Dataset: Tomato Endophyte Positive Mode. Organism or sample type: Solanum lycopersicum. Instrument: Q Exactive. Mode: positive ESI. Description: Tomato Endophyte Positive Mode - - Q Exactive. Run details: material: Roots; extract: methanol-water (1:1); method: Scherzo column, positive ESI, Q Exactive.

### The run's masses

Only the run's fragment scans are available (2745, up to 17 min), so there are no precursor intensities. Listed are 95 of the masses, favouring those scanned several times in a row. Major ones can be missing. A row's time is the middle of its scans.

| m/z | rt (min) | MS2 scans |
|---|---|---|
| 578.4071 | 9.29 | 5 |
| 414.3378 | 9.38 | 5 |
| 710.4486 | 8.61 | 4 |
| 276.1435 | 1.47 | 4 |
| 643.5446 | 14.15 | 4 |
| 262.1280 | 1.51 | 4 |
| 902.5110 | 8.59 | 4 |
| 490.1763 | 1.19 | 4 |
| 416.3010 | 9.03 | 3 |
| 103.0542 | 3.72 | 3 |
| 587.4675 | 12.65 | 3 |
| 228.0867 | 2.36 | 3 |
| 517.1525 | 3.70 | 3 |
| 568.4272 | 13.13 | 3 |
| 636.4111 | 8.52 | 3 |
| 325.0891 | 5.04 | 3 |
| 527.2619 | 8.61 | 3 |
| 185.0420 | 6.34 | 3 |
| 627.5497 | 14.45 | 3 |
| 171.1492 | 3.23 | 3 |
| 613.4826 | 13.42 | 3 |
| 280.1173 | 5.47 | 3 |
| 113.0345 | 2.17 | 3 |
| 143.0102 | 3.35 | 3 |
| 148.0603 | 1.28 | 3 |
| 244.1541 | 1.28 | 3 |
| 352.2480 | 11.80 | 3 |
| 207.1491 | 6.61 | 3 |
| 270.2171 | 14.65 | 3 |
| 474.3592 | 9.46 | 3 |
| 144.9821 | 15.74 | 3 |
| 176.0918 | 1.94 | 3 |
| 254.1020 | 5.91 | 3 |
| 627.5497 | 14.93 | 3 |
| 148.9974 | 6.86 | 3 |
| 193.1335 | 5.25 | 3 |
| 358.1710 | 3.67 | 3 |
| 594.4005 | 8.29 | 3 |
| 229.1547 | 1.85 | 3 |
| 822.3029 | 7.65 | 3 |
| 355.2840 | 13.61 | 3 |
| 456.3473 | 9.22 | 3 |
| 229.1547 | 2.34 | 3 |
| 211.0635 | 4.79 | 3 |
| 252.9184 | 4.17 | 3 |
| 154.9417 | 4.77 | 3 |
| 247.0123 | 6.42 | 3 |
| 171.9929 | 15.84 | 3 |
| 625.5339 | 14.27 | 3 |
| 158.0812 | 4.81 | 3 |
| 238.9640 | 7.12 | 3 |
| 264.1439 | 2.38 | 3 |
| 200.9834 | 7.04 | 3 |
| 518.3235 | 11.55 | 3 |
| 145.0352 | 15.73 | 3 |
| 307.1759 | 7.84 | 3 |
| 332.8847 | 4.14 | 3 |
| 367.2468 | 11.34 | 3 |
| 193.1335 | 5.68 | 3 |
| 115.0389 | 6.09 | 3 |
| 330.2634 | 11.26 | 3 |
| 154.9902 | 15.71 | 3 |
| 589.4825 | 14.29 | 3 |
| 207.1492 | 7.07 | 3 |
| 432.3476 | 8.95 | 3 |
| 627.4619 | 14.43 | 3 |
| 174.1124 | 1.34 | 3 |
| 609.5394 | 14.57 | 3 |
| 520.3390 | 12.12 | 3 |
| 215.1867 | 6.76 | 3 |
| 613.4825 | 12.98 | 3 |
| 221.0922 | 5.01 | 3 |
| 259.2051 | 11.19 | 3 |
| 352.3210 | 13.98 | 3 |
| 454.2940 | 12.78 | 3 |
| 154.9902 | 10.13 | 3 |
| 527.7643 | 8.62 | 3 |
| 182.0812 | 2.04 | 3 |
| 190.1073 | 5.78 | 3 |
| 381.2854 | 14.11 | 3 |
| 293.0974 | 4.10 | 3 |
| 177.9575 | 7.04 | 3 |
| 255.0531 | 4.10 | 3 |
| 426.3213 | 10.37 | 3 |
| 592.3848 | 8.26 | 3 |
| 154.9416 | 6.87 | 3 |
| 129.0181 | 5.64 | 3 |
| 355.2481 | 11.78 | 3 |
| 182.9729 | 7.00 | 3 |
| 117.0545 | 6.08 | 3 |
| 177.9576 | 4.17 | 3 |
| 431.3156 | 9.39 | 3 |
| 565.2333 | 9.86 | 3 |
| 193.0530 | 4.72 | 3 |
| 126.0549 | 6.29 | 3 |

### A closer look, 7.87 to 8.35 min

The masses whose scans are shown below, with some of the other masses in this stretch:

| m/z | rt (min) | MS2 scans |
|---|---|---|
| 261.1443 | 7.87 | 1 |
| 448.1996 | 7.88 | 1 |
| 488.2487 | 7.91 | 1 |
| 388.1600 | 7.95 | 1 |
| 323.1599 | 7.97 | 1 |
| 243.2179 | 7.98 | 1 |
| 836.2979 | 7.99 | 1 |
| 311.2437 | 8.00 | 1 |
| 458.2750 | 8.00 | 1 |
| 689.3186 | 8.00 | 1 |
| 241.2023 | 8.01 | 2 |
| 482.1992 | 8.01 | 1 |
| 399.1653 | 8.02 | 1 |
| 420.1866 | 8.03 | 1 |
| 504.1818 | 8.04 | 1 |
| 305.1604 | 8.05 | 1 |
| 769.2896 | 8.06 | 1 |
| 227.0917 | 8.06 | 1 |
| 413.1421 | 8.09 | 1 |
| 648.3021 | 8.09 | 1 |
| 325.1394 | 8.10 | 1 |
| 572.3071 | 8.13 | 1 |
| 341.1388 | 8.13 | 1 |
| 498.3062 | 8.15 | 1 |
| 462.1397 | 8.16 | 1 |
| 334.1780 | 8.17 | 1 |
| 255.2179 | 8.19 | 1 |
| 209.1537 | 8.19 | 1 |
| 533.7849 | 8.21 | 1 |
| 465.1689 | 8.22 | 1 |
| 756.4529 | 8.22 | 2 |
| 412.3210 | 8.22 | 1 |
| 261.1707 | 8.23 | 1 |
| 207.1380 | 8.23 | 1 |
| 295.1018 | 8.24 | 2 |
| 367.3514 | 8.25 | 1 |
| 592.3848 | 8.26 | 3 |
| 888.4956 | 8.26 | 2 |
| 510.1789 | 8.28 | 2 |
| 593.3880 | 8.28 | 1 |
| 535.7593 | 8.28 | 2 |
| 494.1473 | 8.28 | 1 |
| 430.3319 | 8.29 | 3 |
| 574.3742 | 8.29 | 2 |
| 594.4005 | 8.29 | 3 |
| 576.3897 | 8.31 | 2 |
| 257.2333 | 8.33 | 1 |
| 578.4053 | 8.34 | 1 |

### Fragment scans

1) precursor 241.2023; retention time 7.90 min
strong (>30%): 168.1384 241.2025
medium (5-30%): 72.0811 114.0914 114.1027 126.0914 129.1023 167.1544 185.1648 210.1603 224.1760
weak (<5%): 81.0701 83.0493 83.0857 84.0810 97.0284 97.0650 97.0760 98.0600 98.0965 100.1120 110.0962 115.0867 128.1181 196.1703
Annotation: C12H25N4O+; most likely C12H24N4O as [M+H]+. No structure assigned.
Assigned peaks: 241.2025 = precursor; 224.1760 = C12H22N3O+ (NH3 lost); 210.1603 = C11H20N3O+ (CH5N lost); 185.1648 = C10H21N2O+ (C2H4N2 lost); 168.1384 = C10H18NO+ (C2H7N3 lost); 167.1544 = C10H19N2+ (C2H6N2O lost); 129.1023 = C6H13N2O+; 128.1181 = C6H14N3+; 126.0914 = C7H12NO+; 114.1027 = C5H12N3+; 114.0914 = C6H12NO+; 97.0650 = C6H9O+; 81.0701 = C6H9+; 72.0811 = C4H10N+

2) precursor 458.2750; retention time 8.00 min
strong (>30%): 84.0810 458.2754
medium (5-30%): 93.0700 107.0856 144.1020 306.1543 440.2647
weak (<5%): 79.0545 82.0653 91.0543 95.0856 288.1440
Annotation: Tentative composition C23H40NO8+.
Assigned peaks: 458.2754 = precursor; 440.2647 = C23H38NO7+ (H2O lost); 306.1543 = C13H24NO7+; 144.1020 = C7H14NO2+; 107.0856 = C8H11+; 93.0700 = C7H9+; 84.0810 = C5H10N+

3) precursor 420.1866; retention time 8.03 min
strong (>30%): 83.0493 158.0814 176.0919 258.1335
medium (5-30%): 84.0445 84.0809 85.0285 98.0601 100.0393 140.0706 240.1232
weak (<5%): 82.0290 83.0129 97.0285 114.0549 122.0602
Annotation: Composition C18H30NO10+; not identified further.
Assigned peaks: 258.1335 = C12H20NO5+; 240.1232 = C12H18NO4+; 176.0919 = C7H14NO4+; 158.0814 = C7H12NO3+; 140.0706 = C7H10NO2+; 100.0393 = C4H6NO2+; 98.0601 = C5H8NO+; 85.0285 = C4H5O2+; 84.0809 = C5H10N+; 84.0445 = C4H6NO+; 83.0493 = C5H7O+

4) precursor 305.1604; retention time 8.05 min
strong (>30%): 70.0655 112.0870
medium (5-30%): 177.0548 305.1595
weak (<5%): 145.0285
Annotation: Tentative composition C15H21N4O3+.
Candidates for C15H20N4O3 [M+H]+, with the chance of each: COc1cc(C=CC(=O)NC2CCCN2C(=N)N)ccc1O (in silico) (13%); not listed (87%)
Assigned peaks: 305.1595 = precursor; 177.0548 = C10H9O3+; 112.0870 = C5H10N3+; 70.0655 = C4H8N+

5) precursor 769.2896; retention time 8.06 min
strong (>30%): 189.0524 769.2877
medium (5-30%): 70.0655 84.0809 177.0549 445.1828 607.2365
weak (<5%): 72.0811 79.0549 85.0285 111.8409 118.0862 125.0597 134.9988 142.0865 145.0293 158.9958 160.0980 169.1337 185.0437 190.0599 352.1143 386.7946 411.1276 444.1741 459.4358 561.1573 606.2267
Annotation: Neutral losses: C6H10O5 to 607.2365, C12H20O10 to 445.1828. By mass alone: 142.0865 C7H12NO2+, 118.0862 C5H12NO2+, 84.0809 C5H10N+, 70.0655 C4H8N+.

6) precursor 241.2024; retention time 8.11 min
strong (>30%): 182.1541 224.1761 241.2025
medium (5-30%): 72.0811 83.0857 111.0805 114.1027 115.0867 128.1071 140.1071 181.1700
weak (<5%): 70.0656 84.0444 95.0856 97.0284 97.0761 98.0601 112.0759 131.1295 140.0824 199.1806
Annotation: Level 3: related to the [M+H]+ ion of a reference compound, CCCCCCC(=O)NCCCCN=C(N)N, with -H2 (-2.0157 Da). Likely C12H24N4O, observed as [M+H]+. Most simply two fewer hydrogens (one more ring or double bond), position undetermined.
Assigned peaks: 241.2025 = precursor; 224.1761 = C12H22N3O+ (NH3 lost); 199.1806 = C11H23N2O+ (CH2N2 lost); 182.1541 = C11H20NO+ (CH5N3 lost); 181.1700 = C11H21N2+ (CH4N2O lost); 140.1071 = C8H14NO+; 128.1071 = C7H14NO+; 115.0867 = C5H11N2O+; 114.1027 = C5H12N3+; 111.0805 = C7H11O+; 97.0761 = C5H9N2+; 95.0856 = C7H11+; 83.0857 = C6H11+; 72.0811 = C4H10N+; 70.0656 = C4H8N+

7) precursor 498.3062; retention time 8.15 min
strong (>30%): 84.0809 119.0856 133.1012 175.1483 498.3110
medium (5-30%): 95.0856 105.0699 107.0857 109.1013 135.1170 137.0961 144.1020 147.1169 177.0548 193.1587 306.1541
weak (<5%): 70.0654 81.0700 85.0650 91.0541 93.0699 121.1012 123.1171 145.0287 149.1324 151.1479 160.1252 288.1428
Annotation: Ranked ion formulas (unconfirmed): C26H44NO8+, score 0.79. Under C26H44NO8+: peaks explained: 306.1541 C13H24NO7+, 193.1587 C13H21O+, 177.0548 C10H9O3+, 175.1483 C13H19+, 151.1479 C11H19+, 149.1324 C11H17+, 147.1169 C11H15+, 137.0961 C9H13O+, 135.1170 C10H15+, 133.1012 C10H13+, 119.0856 C9H11+, 109.1013 C8H13+, 107.0857 C8H11+, 105.0699 C8H9+, 95.0856 C7H11+, 93.0699 C7H9+, 81.0700 C6H9+.

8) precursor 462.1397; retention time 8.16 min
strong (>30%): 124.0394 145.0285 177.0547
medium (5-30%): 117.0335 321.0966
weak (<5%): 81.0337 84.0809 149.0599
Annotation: Composition C22H24NO10+; not identified further.
Assigned peaks: 321.0966 = C16H17O7+; 177.0547 = C10H9O3+; 145.0285 = C9H5O2+; 124.0394 = C6H6NO2+; 117.0335 = C8H5O+; 81.0337 = C5H5O+

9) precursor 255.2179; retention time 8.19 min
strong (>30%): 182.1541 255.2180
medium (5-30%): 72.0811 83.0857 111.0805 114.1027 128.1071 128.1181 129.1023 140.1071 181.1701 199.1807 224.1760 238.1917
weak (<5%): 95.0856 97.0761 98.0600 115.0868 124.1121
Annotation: Composition C13H27N4O+; not identified further.
Assigned peaks: 255.2180 = precursor; 238.1917 = C13H24N3O+ (NH3 lost); 224.1760 = C12H22N3O+ (CH5N lost); 199.1807 = C11H23N2O+ (C2H4N2 lost); 182.1541 = C11H20NO+ (C2H7N3 lost); 181.1701 = C11H21N2+ (C2H6N2O lost); 140.1071 = C8H14NO+; 129.1023 = C6H13N2O+; 128.1181 = C6H14N3+; 128.1071 = C7H14NO+; 114.1027 = C5H12N3+; 111.0805 = C7H11O+; 98.0600 = C5H8NO+; 95.0856 = C7H11+; 83.0857 = C6H11+; 72.0811 = C4H10N+

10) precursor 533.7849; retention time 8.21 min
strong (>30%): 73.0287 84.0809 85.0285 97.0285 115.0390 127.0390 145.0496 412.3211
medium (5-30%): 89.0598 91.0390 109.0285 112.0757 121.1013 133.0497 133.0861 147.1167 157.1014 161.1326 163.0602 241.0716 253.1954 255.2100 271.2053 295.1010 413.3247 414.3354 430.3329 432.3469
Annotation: By mass alone: 161.1326 C12H17+, 157.1014 C12H13+, 147.1167 C11H15+, 133.0861 C6H13O3+, 127.0390 C6H7O3+, 121.1013 C9H13+, 115.0390 C5H7O3+, 112.0757 C6H10NO+, 109.0285 C6H5O2+, 97.0285 C5H5O2+, 91.0390 C3H7O3+, 89.0598 C4H9O2+, 85.0285 C4H5O2+, 84.0809 C5H10N+, 73.0287 C3H5O2+.

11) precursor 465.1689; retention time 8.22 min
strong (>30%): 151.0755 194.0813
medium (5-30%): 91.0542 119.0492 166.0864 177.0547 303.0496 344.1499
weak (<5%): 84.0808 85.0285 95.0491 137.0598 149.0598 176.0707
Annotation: Ranked ion formulas (unconfirmed): C22H29N2O7S+, score 0.40. By mass alone: 91.0542 C7H7+.

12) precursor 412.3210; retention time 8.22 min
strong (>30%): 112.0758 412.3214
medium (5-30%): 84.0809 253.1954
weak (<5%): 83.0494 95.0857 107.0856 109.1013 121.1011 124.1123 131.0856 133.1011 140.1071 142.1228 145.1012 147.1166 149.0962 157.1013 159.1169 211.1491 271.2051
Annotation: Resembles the [M+H]+ spectrum of Solanidine (CC1CCC2C(C)C3C(CC4C5CC=C6CC(O)CCC6(C)C5CCC43C)N2C1, m/z 398.3417); the precursor differs by +O -H2. Ion C27H42NO2+, neutral C27H41NO2. Treat the relationship as a lead only.
Assigned peaks: 412.3214 = precursor; 159.1169 = C12H15+; 157.1013 = C12H13+; 147.1166 = C11H15+; 145.1012 = C11H13+; 140.1071 = C8H14NO+; 133.1011 = C10H13+; 131.0856 = C10H11+; 121.1011 = C9H13+; 112.0758 = C6H10NO+; 109.1013 = C8H13+; 107.0856 = C8H11+; 95.0857 = C7H11+; 84.0809 = C5H10N+; 83.0494 = C5H7O+

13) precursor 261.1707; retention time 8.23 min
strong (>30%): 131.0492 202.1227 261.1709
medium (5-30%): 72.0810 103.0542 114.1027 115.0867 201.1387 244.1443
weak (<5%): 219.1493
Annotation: C14H21N4O+; most likely C14H20N4O as [M+H]+. No structure assigned. Class: Cinnamic acids and derivatives.
Candidates for C14H20N4O [M+H]+, with the chance of each: N-[4-(diaminomethylideneamino)butyl]-3-phenylprop-2-enamide, N=C(N)NCCCCNC(=O)C=Cc1ccccc1 (in silico) (23%); not listed (77%)
Assigned peaks: 261.1709 = precursor; 244.1443 = C14H18N3O+ (NH3 lost); 202.1227 = C13H16NO+ (CH5N3 lost); 201.1387 = C13H17N2+ (CH4N2O lost); 131.0492 = C9H7O+; 115.0867 = C5H11N2O+; 114.1027 = C5H12N3+; 103.0542 = C8H7+; 72.0810 = C4H10N+

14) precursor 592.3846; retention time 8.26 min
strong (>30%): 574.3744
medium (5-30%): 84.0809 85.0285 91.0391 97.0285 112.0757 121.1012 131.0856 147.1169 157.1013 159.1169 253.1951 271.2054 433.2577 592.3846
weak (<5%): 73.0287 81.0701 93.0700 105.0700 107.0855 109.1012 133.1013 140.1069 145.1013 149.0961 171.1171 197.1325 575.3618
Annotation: C33H54NO8+; most likely C33H53NO8 as [M+H]+. No structure assigned. Class: Steroids and steroid derivatives.
Candidates for C33H53NO8 [M+H]+, with the chance of each: CC1CNC2(OC3CC4C5CC=C6CC(OC7OC(CO)C(O)C(O)C7O)CCC6(C)C5CCC4(C)C3C2C)C(O)C1 (in silico) (15%); not listed (85%)
Assigned peaks: 592.3846 = precursor; 574.3744 = C33H52NO7+ (H2O lost); 433.2577 = C25H37O6+; 271.2054 = C19H27O+; 253.1951 = C19H25+; 159.1169 = C12H15+; 157.1013 = C12H13+; 147.1169 = C11H15+; 145.1013 = C11H13+; 133.1013 = C10H13+; 131.0856 = C10H11+; 121.1012 = C9H13+; 112.0757 = C6H10NO+; 109.1012 = C8H13+; 107.0855 = C8H11+; 97.0285 = C5H5O2+; 91.0391 = C3H7O3+; 85.0285 = C4H5O2+; 84.0809 = C5H10N+

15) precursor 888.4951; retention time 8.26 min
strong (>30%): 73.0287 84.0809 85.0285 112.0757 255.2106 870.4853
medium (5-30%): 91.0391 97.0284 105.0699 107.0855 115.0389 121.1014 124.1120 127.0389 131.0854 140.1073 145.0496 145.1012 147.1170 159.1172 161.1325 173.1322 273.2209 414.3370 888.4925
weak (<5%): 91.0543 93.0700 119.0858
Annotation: C44H74NO17+; most likely C44H73NO17 as [M+H]+. No structure assigned. Class: Steroids and steroid derivatives.
Assigned peaks: 888.4925 = precursor; 870.4853 = C44H72NO16+ (H2O lost); 414.3370 = C27H44NO2+; 273.2209 = C19H29O+; 255.2106 = C19H27+; 173.1322 = C13H17+; 161.1325 = C12H17+; 159.1172 = C12H15+; 147.1170 = C11H15+; 145.1012 = C11H13+; 145.0496 = C6H9O4+; 140.1073 = C8H14NO+; 131.0854 = C10H11+; 127.0389 = C6H7O3+; 124.1120 = C8H14N+; 121.1014 = C9H13+; 119.0858 = C9H11+; 115.0389 = C5H7O3+; 112.0757 = C6H10NO+; 107.0855 = C8H11+; 105.0699 = C8H9+; 97.0284 = C5H5O2+; 93.0700 = C7H9+; 91.0543 = C7H7+; 91.0391 = C3H7O3+; 85.0285 = C4H5O2+; 84.0809 = C5H10N+; 73.0287 = C3H5O2+

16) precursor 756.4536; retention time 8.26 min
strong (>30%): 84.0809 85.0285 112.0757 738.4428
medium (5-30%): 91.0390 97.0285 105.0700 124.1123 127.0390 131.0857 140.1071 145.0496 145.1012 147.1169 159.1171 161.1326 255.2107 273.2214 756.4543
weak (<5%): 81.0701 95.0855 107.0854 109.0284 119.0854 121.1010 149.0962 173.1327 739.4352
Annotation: C39H66NO13+; most likely C39H65NO13 as [M+H]+. No structure assigned. Class: Steroids and steroid derivatives.
Candidates for C39H65NO13 [M+H]+, with the chance of each: CC1CNC2(OC3CC4C5CCC6CC(OC7OC(CO)C(OC8OC(CO)C(O)C(O)C8O)C(O)C7O)CCC6(C)C5CCC4(C)C3C2C)C(O)C1 (in silico) (7%); CC1CNC2(OC3CC4C5CCC6CC(OC7OC(CO)C(O)C(O)C7OC7OC(CO)C(O)C(O)C7O)CCC6(C)C5CCC4(C)C3C2C)C(O)C1 (in silico) (6%); not listed (87%)
Assigned peaks: 756.4543 = precursor; 738.4428 = C39H64NO12+ (H2O lost); 273.2214 = C19H29O+; 255.2107 = C19H27+; 173.1327 = C13H17+; 161.1326 = C12H17+; 159.1171 = C12H15+; 149.0962 = C10H13O+; 147.1169 = C11H15+; 145.1012 = C11H13+; 145.0496 = C6H9O4+; 140.1071 = C8H14NO+; 131.0857 = C10H11+; 127.0390 = C6H7O3+; 124.1123 = C8H14N+; 121.1010 = C9H13+; 112.0757 = C6H10NO+; 107.0854 = C8H11+; 105.0700 = C8H9+; 97.0285 = C5H5O2+; 91.0390 = C3H7O3+; 85.0285 = C4H5O2+; 84.0809 = C5H10N+

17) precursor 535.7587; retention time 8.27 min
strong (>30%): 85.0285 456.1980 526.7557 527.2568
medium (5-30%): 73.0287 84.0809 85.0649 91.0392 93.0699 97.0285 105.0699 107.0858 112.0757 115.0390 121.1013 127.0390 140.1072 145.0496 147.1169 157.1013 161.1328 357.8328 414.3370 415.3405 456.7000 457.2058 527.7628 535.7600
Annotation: By mass alone: 161.1328 C12H17+, 157.1013 C12H13+, 147.1169 C11H15+, 140.1072 C8H14NO+, 127.0390 C6H7O3+, 121.1013 C9H13+, 115.0390 C5H7O3+, 112.0757 C6H10NO+, 107.0858 C8H11+, 105.0699 C8H9+, 97.0285 C5H5O2+, 93.0699 C7H9+, 91.0392 C3H7O3+, 85.0649 C5H9O+, 85.0285 C4H5O2+, 84.0809 C5H10N+, 73.0287 C3H5O2+.

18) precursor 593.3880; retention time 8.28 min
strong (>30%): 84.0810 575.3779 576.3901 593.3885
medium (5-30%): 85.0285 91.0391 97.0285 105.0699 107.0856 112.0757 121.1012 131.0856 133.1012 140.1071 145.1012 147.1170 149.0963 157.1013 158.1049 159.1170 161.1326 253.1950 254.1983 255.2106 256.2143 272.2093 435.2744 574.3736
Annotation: C33H54NO8+; most likely C33H53NO8 as [M+H]+. No structure assigned. Class: Steroids and steroid derivatives. The selected precursor is its M+1 isotope peak.

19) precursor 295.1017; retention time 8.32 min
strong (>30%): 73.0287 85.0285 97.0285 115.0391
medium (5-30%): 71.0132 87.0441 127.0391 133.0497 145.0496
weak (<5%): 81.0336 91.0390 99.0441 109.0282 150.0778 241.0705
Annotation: Composition C11H19O9+; not identified further.
Assigned peaks: 145.0496 = C6H9O4+; 133.0497 = C5H9O4+; 127.0391 = C6H7O3+; 115.0391 = C5H7O3+; 97.0285 = C5H5O2+; 91.0390 = C3H7O3+; 87.0441 = C4H7O2+; 85.0285 = C4H5O2+; 73.0287 = C3H5O2+; 71.0132 = C3H3O2+

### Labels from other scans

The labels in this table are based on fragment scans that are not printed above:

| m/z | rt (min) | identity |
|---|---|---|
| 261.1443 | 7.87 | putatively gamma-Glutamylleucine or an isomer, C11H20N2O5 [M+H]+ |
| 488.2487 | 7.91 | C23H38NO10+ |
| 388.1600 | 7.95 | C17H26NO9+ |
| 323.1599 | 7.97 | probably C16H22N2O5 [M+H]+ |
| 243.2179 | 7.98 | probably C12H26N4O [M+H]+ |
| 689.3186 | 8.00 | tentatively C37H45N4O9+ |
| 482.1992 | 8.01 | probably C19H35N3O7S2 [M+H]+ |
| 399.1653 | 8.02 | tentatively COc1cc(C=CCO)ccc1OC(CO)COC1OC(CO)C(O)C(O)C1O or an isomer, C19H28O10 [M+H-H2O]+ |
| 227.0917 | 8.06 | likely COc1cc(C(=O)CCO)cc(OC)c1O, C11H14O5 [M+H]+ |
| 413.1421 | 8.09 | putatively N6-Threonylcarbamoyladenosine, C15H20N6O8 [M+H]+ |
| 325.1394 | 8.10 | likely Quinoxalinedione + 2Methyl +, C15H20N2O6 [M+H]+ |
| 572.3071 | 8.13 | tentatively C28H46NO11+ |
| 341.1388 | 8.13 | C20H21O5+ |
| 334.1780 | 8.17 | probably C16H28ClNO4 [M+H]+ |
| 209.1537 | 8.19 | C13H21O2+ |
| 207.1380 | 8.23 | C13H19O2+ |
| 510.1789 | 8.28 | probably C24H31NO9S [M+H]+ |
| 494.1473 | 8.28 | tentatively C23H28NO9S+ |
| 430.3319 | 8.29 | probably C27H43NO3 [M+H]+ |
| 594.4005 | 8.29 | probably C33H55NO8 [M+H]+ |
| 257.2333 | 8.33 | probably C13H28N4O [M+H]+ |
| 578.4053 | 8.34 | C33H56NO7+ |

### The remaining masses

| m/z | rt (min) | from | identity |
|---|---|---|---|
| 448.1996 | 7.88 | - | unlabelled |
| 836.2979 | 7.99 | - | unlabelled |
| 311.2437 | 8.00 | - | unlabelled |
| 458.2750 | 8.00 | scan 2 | tentatively C23H40NO8+ |
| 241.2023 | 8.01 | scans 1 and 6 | probably C12H24N4O [M+H]+ |
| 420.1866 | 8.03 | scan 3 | C18H30NO10+ |
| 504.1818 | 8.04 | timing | probably [M+Na]+ of the molecule that gives 482.1992 (C19H35N3O7S2) |
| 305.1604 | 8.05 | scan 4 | tentatively C15H21N4O3+ |
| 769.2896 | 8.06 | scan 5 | unlabelled |
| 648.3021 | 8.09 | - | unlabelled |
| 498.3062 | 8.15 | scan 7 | unlabelled |
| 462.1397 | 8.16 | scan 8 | C22H24NO10+ |
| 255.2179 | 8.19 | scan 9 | C13H27N4O+ |
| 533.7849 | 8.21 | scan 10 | unlabelled |
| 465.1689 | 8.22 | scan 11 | unlabelled |
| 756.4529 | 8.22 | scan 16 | probably C39H65NO13 [M+H]+ |
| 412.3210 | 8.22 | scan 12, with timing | probably [M+H-H2O]+ of the molecule that gives 430.3319 (C27H43NO3) |
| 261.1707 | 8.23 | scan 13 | probably C14H20N4O [M+H]+ |
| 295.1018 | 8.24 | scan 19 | C11H19O9+ |
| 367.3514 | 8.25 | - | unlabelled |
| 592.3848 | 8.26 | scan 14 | probably C33H53NO8 [M+H]+ |
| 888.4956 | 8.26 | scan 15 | probably C44H73NO17 [M+H]+ |
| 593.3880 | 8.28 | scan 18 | perhaps an isotope peak of C33H54NO8+ |
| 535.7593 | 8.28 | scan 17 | unlabelled |
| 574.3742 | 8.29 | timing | probably [M+H-H2O]+ of the molecule that gives 592.3848 (C33H53NO8) |
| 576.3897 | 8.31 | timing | probably [M+H-H2O]+ of the molecule that gives 594.4005 (C33H55NO8) |

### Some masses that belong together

- At 8.01 min, 2 masses probably come from one molecule, C19H35N3O7S2: 482.1992 [M+H]+ and 504.1818 [M+Na]+.
- At 8.26 min, 2 masses probably come from one molecule, C33H53NO8: 592.3848 [M+H]+ and 574.3742 [M+H-H2O]+.
- At 8.29 min, 2 masses probably come from one molecule, C27H43NO3: 430.3319 [M+H]+ and 412.3210 [M+H-H2O]+.
- At 8.29 min, 2 masses probably come from one molecule, C33H55NO8: 594.4005 [M+H]+ and 576.3897 [M+H-H2O]+.